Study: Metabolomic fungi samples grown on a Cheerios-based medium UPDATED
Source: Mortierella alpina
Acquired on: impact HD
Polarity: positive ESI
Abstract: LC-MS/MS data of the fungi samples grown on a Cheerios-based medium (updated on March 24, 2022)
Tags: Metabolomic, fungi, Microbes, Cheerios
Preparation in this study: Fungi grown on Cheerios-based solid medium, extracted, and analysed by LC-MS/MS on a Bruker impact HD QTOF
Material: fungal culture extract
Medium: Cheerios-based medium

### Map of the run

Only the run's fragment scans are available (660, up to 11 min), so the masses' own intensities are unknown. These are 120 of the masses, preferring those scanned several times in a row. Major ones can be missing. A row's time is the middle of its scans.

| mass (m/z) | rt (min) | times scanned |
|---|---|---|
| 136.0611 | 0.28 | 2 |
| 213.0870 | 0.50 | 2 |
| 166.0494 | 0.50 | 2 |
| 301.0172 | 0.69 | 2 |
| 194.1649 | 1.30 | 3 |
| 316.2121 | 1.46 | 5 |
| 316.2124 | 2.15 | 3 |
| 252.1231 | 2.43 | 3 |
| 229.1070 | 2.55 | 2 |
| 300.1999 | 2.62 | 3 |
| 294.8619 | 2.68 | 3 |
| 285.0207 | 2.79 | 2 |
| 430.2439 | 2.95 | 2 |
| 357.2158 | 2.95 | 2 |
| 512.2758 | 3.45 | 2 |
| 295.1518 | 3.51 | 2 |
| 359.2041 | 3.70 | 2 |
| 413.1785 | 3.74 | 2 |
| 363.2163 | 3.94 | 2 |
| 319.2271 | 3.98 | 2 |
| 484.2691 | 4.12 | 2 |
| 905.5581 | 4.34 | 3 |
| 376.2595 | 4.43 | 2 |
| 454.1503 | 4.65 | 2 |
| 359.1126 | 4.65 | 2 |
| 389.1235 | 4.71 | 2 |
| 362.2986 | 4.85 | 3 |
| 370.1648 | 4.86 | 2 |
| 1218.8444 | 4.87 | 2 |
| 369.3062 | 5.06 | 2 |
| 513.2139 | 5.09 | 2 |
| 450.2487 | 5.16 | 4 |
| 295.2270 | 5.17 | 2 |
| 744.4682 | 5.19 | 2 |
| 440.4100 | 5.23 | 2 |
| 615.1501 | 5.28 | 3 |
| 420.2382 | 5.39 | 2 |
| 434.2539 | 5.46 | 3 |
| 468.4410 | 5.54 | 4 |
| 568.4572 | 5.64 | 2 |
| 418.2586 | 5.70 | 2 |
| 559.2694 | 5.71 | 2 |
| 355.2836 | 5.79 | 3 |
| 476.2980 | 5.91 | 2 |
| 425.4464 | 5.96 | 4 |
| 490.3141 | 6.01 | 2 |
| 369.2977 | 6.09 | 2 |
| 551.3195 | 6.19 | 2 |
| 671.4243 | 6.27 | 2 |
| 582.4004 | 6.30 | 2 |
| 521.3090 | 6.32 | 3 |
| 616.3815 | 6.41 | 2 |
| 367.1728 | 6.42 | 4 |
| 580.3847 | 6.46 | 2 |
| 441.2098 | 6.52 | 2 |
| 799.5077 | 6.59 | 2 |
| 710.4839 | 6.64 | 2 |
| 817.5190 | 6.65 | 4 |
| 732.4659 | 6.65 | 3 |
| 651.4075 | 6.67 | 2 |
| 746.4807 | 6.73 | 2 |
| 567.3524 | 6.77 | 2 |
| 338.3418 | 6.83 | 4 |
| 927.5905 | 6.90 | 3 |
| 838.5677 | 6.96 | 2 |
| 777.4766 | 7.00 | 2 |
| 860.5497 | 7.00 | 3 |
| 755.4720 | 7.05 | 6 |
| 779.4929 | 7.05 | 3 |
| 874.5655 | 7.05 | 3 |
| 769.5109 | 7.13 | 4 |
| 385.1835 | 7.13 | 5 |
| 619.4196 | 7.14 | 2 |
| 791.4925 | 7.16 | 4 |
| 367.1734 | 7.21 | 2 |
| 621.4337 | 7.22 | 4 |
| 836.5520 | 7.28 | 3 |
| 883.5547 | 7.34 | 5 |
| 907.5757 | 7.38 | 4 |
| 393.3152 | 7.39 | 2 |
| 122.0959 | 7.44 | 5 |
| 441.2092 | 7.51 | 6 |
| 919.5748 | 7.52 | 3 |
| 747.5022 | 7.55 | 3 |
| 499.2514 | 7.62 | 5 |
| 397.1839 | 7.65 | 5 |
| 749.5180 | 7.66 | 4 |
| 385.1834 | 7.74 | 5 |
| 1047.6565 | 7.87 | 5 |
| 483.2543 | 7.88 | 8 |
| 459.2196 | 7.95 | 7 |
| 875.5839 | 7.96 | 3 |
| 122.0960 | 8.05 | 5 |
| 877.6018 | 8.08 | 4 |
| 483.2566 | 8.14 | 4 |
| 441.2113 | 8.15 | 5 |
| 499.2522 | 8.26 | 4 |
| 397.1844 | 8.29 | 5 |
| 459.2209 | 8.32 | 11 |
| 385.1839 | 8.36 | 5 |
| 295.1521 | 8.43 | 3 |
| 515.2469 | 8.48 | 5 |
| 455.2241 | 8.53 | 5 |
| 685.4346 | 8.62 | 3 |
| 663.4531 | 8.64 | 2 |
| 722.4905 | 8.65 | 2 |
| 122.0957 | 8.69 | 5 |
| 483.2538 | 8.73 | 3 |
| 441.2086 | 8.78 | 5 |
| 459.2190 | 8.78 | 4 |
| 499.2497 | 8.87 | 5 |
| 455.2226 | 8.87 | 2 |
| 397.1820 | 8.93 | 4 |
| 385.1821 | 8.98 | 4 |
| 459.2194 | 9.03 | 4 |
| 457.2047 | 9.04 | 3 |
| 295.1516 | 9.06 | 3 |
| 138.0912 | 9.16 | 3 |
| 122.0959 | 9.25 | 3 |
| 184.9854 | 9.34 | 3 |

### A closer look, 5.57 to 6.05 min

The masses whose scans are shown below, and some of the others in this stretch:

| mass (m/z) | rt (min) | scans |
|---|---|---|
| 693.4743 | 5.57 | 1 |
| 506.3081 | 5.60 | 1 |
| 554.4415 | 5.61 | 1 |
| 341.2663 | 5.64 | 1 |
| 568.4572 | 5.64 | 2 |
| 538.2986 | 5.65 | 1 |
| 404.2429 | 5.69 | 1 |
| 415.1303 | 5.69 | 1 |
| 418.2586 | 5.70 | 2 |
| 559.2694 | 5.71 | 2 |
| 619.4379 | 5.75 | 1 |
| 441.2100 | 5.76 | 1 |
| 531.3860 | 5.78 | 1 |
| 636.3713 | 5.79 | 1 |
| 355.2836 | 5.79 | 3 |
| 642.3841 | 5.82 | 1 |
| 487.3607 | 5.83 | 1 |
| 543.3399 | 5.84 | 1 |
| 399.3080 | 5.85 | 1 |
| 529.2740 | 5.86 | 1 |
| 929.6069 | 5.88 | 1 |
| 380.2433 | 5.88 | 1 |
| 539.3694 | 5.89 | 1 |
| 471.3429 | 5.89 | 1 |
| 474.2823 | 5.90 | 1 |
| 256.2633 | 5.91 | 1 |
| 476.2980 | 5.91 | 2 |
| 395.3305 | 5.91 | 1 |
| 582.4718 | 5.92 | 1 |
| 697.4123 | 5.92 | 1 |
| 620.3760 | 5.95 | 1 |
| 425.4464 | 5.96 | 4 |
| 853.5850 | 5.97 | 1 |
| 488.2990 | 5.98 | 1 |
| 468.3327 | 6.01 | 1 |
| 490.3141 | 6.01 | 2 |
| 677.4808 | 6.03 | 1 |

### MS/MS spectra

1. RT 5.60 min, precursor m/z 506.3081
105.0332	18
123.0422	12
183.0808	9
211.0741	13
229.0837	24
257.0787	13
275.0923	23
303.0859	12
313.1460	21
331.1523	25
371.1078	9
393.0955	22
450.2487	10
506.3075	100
Unassigned.

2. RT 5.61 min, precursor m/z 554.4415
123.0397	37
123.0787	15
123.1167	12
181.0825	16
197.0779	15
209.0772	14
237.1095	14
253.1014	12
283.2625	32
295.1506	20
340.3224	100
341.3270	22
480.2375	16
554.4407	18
Best ion formula, uncertain: C32H60NO6+.

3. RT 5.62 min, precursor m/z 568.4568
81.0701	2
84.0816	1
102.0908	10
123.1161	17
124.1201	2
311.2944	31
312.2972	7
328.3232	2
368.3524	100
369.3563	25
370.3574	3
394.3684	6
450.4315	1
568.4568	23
C33H62NO6+; most likely C33H61NO6 as [M+H]+. No structure assigned. (p = 0.85).
Structure candidates for C33H61NO6 [M+H]+, most likely first: CCCCCCCCCCCCCCCCCC(=O)OCCN1C(C)(C)CC(OC(=O)CCC(=O)O)CC1(C)C (in silico): 21% | other: 79%
Peak formulas, by exact mass: 102.0908 C5H12NO+ | 123.1161 C9H15+ | 311.2944 C20H39O2+ | 368.3524 C23H46NO2+ | 394.3684 C25H48NO2+ (C8H14O4 lost) | 568.4568 precursor

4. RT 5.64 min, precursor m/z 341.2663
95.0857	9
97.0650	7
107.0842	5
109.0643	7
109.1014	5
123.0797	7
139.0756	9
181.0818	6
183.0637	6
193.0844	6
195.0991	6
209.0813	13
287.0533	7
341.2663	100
Low-mass fragments fit 139.0756 C8H11O2+, 109.1014 C8H13+, 109.0643 C7H9O+, 97.0650 C6H9O+, 95.0857 C7H11+.

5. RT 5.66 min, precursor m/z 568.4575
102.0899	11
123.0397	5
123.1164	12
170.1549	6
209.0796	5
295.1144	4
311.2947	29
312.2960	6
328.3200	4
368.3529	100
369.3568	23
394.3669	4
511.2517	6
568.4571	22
Best ion formula, uncertain: C33H62NO6+. This scan alone may not settle the call.

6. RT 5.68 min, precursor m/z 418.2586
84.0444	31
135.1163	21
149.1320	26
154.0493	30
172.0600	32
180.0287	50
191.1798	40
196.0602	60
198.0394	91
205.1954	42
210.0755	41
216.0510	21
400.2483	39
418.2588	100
C24H36NO5+; most likely C24H35NO5 as [M+H]+. No structure assigned. (p = 0.81).
Structure candidates for C24H35NO5 [M+H]+, most likely first: CC=C(C)C1CCC2CC(C)CC(C)C2C1C(O)=C1C(=O)NC(CCC(=O)O)C1=O (in silico): 10% | other: 90%
Peak formulas, by exact mass: 84.0444 C4H6NO+ | 135.1163 C10H15+ | 149.1320 C11H17+ | 154.0493 C7H8NO3+ | 172.0600 C7H10NO4+ | 180.0287 C8H6NO4+ | 191.1798 C14H23+ | 196.0602 C9H10NO4+ | 198.0394 C8H8NO5+ | 205.1954 C15H25+ | 210.0755 C10H12NO4+ | 400.2483 C24H34NO4+ (H2O lost) | 418.2588 precursor

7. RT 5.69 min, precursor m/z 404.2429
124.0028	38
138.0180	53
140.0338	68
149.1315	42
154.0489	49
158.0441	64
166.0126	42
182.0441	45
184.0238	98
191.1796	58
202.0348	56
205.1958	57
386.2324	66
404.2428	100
Best ion formula, uncertain: C23H34NO5+. (p = 0.87).
Peak formulas, by exact mass: 138.0180 C6H4NO3+ | 140.0338 C6H6NO3+ | 149.1315 C11H17+ | 154.0489 C7H8NO3+ | 158.0441 C6H8NO4+ | 166.0126 C7H4NO4+ | 182.0441 C8H8NO4+ | 184.0238 C7H6NO5+ | 191.1796 C14H23+ | 386.2324 C23H32NO4+ (H2O lost) | 404.2428 precursor

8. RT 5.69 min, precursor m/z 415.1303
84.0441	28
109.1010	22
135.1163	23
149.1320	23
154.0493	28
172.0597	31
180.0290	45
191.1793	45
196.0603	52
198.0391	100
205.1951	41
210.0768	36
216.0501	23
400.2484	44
Best ion formula, uncertain: C23H24ClO5+. This scan alone may not settle the call. Some main peaks are unassigned, so the spectrum may be mixed.

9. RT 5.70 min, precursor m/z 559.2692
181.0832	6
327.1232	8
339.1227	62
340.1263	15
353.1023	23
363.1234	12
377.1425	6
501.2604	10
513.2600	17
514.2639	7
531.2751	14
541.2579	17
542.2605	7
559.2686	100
Best ion formula, uncertain: C34H39O7+. (p = 0.52).
Peak formulas, by exact mass: 339.1227 C20H19O5+ | 353.1023 C20H17O6+ | 501.2604 C32H37O5+ (C2H2O2 lost) | 513.2600 C33H37O5+ (CH2O2 lost) | 541.2579 C34H37O6+ (H2O lost) | 559.2686 precursor

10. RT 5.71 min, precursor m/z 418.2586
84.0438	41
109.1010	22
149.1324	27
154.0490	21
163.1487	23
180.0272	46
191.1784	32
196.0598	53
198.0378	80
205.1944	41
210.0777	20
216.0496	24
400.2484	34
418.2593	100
C24H36NO5+; most likely C24H35NO5 as [M+H]+. No structure assigned. (p = 0.81).
Structure candidates for C24H35NO5 [M+H]+, most likely first: CC=C(C)C1CCC2CC(C)CC(C)C2C1C(O)=C1C(=O)NC(CCC(=O)O)C1=O (in silico): 10% | other: 90%
Peak formulas, by exact mass: 84.0438 C4H6NO+ | 109.1010 C8H13+ | 149.1324 C11H17+ | 154.0490 C7H8NO3+ | 191.1784 C14H23+ | 196.0598 C9H10NO4+ | 205.1944 C15H25+ | 400.2484 C24H34NO4+ (H2O lost) | 418.2593 precursor

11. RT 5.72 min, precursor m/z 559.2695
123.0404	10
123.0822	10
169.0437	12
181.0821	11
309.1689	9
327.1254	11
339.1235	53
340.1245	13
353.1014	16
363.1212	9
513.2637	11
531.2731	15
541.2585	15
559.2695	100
Formula C25H32F2N10O3 ([M+H]+), rings plus double bonds: 14. No structure assigned.
Peak formulas, by exact mass: 123.0822 C5H12FO2+ | 169.0437 C12H6F+ | 363.1212 C13H13F2N10O+ (C12H20O2 lost) | 513.2637 C24H31F2N10O+ (CH2O2 lost) | 531.2731 C24H33F2N10O2+ (CO lost) | 541.2585 C25H31F2N10O2+ (H2O lost) | 559.2695 precursor

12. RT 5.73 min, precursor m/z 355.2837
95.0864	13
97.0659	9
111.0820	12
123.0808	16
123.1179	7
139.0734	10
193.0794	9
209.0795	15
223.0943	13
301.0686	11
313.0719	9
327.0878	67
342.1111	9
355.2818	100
Best ion formula, uncertain: C21H39O4+.

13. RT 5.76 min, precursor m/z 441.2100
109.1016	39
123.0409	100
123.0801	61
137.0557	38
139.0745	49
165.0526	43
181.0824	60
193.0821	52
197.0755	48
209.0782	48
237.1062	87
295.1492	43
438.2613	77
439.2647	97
Low-mass fragments fit 123.0801 C8H11O+.

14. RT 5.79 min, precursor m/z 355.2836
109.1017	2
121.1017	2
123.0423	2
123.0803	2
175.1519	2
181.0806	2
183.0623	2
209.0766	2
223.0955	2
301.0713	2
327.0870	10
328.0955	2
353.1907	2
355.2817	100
Best ion formula, uncertain: C21H39O4+.

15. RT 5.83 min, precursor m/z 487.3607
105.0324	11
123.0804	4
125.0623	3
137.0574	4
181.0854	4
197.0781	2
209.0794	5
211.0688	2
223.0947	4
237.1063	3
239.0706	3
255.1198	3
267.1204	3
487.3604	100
Low-mass fragments fit 123.0804 C8H11O+.

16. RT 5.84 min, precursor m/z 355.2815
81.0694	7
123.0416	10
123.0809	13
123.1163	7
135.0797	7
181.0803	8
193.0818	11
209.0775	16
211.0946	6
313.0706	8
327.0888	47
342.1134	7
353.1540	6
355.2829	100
Low-mass fragments fit 123.1163 C9H15+, 81.0694 C6H9+.

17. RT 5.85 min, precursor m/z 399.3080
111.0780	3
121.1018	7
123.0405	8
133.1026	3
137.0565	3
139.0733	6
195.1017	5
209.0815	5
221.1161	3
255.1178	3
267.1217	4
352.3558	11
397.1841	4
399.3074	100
Unassigned.

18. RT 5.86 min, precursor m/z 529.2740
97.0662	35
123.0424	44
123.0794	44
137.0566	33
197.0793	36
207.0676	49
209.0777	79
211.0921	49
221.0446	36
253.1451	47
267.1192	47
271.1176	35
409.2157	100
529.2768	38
Unassigned.

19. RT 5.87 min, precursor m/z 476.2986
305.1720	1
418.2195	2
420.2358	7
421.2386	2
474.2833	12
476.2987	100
Best ion formula, uncertain: C25H43NNaO6+. This scan alone may not settle the call.

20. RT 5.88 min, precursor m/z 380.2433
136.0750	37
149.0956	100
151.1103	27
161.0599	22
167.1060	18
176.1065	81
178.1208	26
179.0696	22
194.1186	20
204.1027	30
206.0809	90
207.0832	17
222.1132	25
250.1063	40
C21H34NO5+; most likely C21H33NO5 as [M+H]+. No structure assigned. (p = 0.80).
Peak formulas, by exact mass: 136.0750 C8H10NO+ | 149.0956 C10H13O+ | 151.1103 C10H15O+ | 161.0599 C10H9O2+ | 167.1060 C10H15O2+ | 176.1065 C11H14NO+ | 179.0696 C10H11O3+ | 206.0809 C11H12NO3+ (C10H22O2 lost) | 250.1063 C13H16NO4+ (C8H18O lost)

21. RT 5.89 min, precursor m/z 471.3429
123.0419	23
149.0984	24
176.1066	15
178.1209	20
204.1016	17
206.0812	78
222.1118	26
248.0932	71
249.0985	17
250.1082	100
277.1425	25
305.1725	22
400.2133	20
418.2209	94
Best ion formula, uncertain: C25H47N2O6+. Another ion of the same compound would help confirm this.

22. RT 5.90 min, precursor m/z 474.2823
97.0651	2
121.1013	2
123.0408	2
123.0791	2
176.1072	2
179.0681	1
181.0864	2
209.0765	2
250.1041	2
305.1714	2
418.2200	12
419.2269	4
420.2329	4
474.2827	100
Best ion formula, uncertain: C25H41NNaO6+. (p = 0.52).
Peak formulas, by exact mass: 97.0651 C6H9O+ | 121.1013 C9H13+ | 123.0791 C8H11O+ | 176.1072 C11H14NO+ | 179.0681 C8H12NaO3+ | 181.0864 C11H12NNa+• | 250.1041 C11H17NNaO4+ | 305.1714 C16H26NaO4+ (C9H15NO2 lost) | 418.2200 C21H33NNaO6+ (C4H8 lost) | 419.2269 C21H34NNaO6+• | 420.2329 C21H35NNaO6+ (C4H6 lost) | 474.2827 precursor

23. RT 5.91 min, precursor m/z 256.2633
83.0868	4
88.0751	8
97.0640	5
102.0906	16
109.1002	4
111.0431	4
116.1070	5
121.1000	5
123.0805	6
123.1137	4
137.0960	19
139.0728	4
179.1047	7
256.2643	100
Candidate ion formulas, none certain: C16H34NO+ 0.69. The first would be C16H33NO as [M+H]+. Assuming C16H34NO+: peaks explained: 121.1000 C9H13+, 116.1070 C6H14NO+, 109.1002 C8H13+, 102.0906 C5H12NO+, 97.0640 C6H9O+, 88.0751 C4H10NO+.

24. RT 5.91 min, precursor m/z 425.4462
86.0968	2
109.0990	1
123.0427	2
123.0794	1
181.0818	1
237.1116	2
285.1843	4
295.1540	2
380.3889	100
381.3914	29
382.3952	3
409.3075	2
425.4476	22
Candidate ion formulas, none certain: C27H57N2O+ 0.47.

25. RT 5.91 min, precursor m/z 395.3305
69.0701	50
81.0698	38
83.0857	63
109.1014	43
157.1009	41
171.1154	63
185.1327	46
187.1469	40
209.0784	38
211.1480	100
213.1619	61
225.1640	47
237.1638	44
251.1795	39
Best ion formula, uncertain: C28H43O+. (p = 0.71).
Structure candidates, most likely first: Cerevisterol, CC(C)C(C)C=CC(C)C1CCC2C3=CC(O)C4(O)CC(O)CCC4(C)C3CCC21C as [M+H-2H2O]+: 15% | dehydroergosterol, CC(C)C(C)C=CC(C)C1CCC2C3=CC=C4CC(O)CCC4(C)C3=CCC21C as [M+H]+: 7% | CC(C)=C(C)C=CC(C)C1CCC2C3=CC=C4CC(O)CCC4(C)C3CCC21C as [M+H]+: 6% | CC(C)=C(C)C=CC(C)C1CCC2C3=CC=C4CCCC(O)C4(C)C3CCC21C as [M+H]+: 6% | C=C(C=CC(C)C1CCC2C3=CC=C4CCCC(O)C4(C)C3CCC21C)C(C)C as [M+H]+: 6% | other: 60%
Peak formulas, by exact mass: 69.0701 C5H9+ | 81.0698 C6H9+ | 83.0857 C6H11+ | 109.1014 C8H13+ | 157.1009 C12H13+ | 171.1154 C13H15+ | 185.1327 C14H17+ | 187.1469 C14H19+ | 211.1480 C16H19+ (C12H24O lost) | 225.1640 C17H21+ (C11H22O lost) | 237.1638 C18H21+ (C10H22O lost) | 251.1795 C19H23+ (C9H20O lost)

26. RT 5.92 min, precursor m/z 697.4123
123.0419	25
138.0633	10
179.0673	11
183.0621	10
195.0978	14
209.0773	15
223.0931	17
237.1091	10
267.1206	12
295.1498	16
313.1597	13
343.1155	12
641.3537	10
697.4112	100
No confident match or formula.

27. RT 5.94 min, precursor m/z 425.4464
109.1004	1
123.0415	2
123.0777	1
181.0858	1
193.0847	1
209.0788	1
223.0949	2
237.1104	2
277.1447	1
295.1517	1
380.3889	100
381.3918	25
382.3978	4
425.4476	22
Candidate ion formulas, none certain: C27H57N2O+ 0.42.

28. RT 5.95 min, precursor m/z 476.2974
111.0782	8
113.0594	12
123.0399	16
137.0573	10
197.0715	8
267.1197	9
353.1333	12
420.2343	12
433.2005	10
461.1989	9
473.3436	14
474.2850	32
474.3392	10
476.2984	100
Best ion formula, uncertain: C25H43NNaO6+. This scan alone may not settle the call.

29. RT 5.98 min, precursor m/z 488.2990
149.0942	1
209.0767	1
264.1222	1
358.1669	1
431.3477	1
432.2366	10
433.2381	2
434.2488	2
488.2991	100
Best ion formula, uncertain: C26H43NNaO6+. This scan alone may not settle the call.

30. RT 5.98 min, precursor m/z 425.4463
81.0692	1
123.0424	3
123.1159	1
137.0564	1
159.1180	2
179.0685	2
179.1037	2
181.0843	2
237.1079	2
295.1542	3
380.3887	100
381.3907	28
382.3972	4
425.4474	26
Candidate ion formulas, none certain: C27H57N2O+ 0.23.

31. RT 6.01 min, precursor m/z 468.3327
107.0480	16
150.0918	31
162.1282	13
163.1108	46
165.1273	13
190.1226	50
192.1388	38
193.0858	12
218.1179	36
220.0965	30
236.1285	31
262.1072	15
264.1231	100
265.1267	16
Low-mass fragments fit 165.1273 C11H17O+.

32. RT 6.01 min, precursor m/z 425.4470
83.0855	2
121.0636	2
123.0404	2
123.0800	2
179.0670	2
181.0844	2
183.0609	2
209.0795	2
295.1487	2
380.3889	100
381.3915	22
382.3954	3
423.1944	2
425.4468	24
Neutral losses: C2H7N to 380.3889. Candidate ion formulas, none certain: C27H57N2O+ 0.22.

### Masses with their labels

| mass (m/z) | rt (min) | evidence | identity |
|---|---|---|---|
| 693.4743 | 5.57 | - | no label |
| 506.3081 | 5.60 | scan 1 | no label |
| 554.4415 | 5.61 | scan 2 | tentatively C32H60NO6+ |
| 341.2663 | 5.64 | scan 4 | no label |
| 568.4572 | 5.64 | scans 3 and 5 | probably C33H61NO6 [M+H]+ |
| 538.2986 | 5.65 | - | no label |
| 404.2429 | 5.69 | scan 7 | tentatively C23H34NO5+ |
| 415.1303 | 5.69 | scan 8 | tentatively C23H24ClO5+ (the spectrum may be mixed) |
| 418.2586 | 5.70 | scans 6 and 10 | probably C24H35NO5 [M+H]+ |
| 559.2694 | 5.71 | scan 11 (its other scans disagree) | probably C25H32F2N10O3 [M+H]+ |
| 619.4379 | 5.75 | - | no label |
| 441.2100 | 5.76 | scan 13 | no label |
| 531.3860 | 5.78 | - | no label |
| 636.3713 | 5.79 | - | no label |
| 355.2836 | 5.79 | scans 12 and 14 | tentatively C21H39O4+ |
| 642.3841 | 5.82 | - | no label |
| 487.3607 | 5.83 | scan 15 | no label |
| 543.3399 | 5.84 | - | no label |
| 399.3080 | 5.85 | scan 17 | no label |
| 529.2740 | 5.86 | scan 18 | no label |
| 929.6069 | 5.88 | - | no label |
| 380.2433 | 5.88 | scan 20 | probably C21H33NO5 [M+H]+ |
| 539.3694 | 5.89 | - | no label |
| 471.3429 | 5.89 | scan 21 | tentatively C25H47N2O6+ |
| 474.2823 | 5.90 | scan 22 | tentatively C25H41NNaO6+ |
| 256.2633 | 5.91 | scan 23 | no label |
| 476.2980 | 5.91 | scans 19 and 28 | tentatively C25H43NNaO6+ |
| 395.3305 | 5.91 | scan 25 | tentatively C28H43O+ |
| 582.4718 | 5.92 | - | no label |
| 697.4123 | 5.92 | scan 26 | no label |
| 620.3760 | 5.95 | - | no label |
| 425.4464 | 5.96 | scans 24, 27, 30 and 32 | no label |
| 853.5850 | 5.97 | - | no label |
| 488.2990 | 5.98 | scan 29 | tentatively C26H43NNaO6+ |
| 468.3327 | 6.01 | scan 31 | no label |
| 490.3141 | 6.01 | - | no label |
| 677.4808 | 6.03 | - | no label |